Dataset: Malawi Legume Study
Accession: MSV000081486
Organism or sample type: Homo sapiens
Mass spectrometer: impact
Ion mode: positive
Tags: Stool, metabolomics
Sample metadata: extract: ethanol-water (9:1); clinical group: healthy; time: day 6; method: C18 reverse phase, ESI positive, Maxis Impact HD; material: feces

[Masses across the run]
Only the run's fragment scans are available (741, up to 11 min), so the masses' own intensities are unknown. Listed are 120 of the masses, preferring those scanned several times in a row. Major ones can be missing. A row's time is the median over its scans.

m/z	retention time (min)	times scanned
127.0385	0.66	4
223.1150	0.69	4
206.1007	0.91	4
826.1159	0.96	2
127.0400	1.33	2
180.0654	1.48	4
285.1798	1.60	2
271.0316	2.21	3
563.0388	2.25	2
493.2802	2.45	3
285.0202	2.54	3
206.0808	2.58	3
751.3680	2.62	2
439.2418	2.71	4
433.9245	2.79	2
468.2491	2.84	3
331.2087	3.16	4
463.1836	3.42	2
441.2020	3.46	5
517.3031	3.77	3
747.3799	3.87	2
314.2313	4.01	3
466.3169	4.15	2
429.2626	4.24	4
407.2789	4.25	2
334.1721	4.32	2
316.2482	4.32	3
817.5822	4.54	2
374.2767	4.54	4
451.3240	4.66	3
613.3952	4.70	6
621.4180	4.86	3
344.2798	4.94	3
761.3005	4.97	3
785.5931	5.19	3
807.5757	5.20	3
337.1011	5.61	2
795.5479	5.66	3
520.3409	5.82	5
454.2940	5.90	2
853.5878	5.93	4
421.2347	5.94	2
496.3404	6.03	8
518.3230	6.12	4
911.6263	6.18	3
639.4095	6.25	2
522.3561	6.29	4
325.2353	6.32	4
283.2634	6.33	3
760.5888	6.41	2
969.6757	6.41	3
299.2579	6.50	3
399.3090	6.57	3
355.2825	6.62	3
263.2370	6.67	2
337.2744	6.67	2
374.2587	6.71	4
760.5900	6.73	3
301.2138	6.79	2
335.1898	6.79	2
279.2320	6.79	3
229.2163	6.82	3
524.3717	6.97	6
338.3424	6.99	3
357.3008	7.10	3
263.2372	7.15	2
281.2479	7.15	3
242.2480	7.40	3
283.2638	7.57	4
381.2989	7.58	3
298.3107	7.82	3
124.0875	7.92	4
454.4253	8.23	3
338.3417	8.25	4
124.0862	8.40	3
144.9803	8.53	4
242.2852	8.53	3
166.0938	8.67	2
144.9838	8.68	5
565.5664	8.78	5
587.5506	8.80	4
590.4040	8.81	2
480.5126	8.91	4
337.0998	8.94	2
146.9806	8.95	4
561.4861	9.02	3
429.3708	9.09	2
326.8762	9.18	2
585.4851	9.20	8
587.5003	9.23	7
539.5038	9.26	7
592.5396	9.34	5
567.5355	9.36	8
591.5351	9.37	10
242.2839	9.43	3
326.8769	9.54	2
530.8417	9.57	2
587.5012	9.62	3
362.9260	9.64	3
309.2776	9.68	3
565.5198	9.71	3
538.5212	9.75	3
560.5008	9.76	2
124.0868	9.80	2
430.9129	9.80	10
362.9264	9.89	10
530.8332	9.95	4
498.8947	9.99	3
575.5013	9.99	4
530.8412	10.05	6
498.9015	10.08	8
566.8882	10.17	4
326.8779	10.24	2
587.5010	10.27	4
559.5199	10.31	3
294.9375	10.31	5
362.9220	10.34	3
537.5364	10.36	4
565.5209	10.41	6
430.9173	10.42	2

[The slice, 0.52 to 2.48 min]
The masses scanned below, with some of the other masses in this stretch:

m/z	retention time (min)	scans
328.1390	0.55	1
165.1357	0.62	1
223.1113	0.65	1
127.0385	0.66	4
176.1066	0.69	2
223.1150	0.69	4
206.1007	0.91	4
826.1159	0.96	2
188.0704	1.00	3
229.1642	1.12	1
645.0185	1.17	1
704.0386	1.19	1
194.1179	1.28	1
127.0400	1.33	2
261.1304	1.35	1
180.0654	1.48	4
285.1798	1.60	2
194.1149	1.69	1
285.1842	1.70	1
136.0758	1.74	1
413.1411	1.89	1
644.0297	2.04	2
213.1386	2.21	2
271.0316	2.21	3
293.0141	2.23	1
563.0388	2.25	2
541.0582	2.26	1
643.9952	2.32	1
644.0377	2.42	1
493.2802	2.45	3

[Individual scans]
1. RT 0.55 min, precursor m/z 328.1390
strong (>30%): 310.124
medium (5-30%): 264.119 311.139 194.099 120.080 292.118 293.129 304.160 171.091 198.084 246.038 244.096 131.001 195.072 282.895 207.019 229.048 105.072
Tentative composition C15H22NO7+.

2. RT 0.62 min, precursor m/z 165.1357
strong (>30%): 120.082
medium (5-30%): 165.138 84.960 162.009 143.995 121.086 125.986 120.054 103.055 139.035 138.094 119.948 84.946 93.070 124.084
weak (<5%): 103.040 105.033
No confident match or formula.

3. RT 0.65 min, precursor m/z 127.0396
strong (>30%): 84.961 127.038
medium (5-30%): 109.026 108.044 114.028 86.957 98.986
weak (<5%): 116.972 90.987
Tentative composition C6H7O3+. Some main peaks are unassigned, so the spectrum may be mixed.

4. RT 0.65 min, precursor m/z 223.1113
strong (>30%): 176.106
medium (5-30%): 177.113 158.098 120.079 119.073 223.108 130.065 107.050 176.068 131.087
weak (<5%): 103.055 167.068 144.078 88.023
By mass alone: 158.098 C11H12N+, 131.087 C10H11+.

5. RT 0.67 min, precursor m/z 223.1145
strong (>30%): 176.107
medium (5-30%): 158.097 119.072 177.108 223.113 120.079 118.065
Not annotated.

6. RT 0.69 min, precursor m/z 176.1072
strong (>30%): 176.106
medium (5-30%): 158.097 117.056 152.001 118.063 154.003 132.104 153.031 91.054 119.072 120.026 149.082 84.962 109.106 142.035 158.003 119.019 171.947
Likely formula C11H13NO ([M+H]+, ion C11H14NO+).

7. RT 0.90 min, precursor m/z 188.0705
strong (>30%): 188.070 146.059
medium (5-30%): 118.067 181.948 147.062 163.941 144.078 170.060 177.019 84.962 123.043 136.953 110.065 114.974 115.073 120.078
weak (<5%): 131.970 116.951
The ion is C11H10NO2+.

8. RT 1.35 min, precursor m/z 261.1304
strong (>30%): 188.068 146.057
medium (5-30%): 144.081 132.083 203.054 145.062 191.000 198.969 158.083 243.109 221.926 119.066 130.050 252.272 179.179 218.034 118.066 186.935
No confident match or formula.

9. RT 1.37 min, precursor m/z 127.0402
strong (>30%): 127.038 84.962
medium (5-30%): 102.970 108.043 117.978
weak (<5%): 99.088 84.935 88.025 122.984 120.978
Reads as inorganic or metal-containing ion.

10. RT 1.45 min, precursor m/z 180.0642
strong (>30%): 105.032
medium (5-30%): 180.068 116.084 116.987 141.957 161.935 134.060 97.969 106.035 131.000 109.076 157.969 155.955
Tentative composition C9H10NO3+. Class: Benzene and substituted derivatives. This scan alone may not settle the call.

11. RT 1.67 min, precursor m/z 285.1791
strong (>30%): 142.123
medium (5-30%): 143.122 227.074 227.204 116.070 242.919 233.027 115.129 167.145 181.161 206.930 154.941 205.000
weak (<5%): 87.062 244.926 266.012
Likely formula C14H24N2O4 ([M+H]+, ion C14H25N2O4+). This scan alone may not settle the call.

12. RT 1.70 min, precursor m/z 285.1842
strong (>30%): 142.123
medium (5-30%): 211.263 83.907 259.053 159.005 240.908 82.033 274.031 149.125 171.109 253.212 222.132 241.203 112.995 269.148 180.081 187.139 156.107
Unassigned.

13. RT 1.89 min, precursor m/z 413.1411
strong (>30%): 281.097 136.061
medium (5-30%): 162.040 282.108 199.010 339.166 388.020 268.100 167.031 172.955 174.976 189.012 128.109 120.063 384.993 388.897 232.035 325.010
Likely N6-Threonylcarbamoyladenosine, CC(O)C(NC(=O)Nc1ncnc2c1ncn2C1OC(CO)C(O)C1O)C(=O)O or a close isomer (C15H20N6O8, [M+H]+). Class: Purine nucleosides.
Ranked candidates for C15H20N6O8 [M+H]+:
N6-Threonylcarbamoyladenosine, CC(O)C(NC(=O)Nc1ncnc2c1ncn2C1OC(CO)C(O)C1O)C(=O)O (0.47)
CC(O)C(NC(=O)Nc1ncnc2c1ncn2C1(CO)OCC(O)C1O)C(=O)O (0.07)
CC(O)C(NC(=O)Nc1ncnc2c1ncn2C1(O)COC(CO)C1O)C(=O)O (0.06)
not listed (0.40)

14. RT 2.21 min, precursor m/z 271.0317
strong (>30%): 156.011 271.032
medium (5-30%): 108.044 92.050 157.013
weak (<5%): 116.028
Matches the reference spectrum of sulfamethizole. Formula C9H10N4O2S2, ion [M+H]+, structure Cc1nnc(NS(=O)(=O)c2ccc(N)cc2)s1. Class: Benzenoids / Benzene and substituted derivatives.

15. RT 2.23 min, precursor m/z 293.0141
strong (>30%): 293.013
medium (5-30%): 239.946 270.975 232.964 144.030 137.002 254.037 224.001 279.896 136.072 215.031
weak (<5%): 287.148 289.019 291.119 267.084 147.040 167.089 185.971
Appears at about the same time as scan 14, and the two masses fit one molecule, C9H10N4O2S2, as [M+H]+ there and [M+Na]+ here. That would make the ion C9H10N4NaO2S2+.

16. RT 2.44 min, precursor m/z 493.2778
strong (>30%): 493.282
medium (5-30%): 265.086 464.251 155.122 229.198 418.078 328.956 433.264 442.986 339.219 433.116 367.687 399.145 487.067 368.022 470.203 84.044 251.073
Tentative composition C28H37N4O4+. This scan alone may not settle the call.

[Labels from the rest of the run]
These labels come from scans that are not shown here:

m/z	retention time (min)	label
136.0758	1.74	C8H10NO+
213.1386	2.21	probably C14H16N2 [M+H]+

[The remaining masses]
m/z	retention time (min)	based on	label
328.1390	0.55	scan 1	tentatively C15H22NO7+
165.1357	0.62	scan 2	not assigned
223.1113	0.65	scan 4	not assigned
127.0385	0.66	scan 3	tentatively C6H7O3+ (the spectrum may be mixed)
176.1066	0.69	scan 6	probably C11H13NO [M+H]+
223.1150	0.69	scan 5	not assigned
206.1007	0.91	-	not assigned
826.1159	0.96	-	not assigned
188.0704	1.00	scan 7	probably C11H10NO2+
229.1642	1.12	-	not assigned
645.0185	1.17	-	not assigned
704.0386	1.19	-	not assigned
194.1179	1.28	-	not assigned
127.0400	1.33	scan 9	probably an inorganic or metal-containing ion
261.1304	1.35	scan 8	not assigned
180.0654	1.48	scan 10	tentatively C9H10NO3+
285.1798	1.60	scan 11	probably C14H24N2O4 [M+H]+
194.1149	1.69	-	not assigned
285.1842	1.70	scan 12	not assigned
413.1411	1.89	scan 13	likely N6-Threonylcarbamoyladenosine or an isomer, C15H20N6O8 [M+H]+
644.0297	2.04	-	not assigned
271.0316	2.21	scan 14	putatively sulfamethizole, C9H10N4O2S2 [M+H]+, often an added standard
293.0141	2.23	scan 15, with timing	probably [M+Na]+ of the molecule that gives 271.0316 (putatively sulfamethizole), often an added standard
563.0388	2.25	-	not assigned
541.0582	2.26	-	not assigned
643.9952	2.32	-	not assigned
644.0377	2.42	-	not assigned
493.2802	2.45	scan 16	tentatively C28H37N4O4+

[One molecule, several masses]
- At 2.21 min, 2 masses probably come from one molecule, putatively sulfamethizole (C9H10N4O2S2), often an added standard: 271.0316 [M+H]+ and 293.0141 [M+Na]+.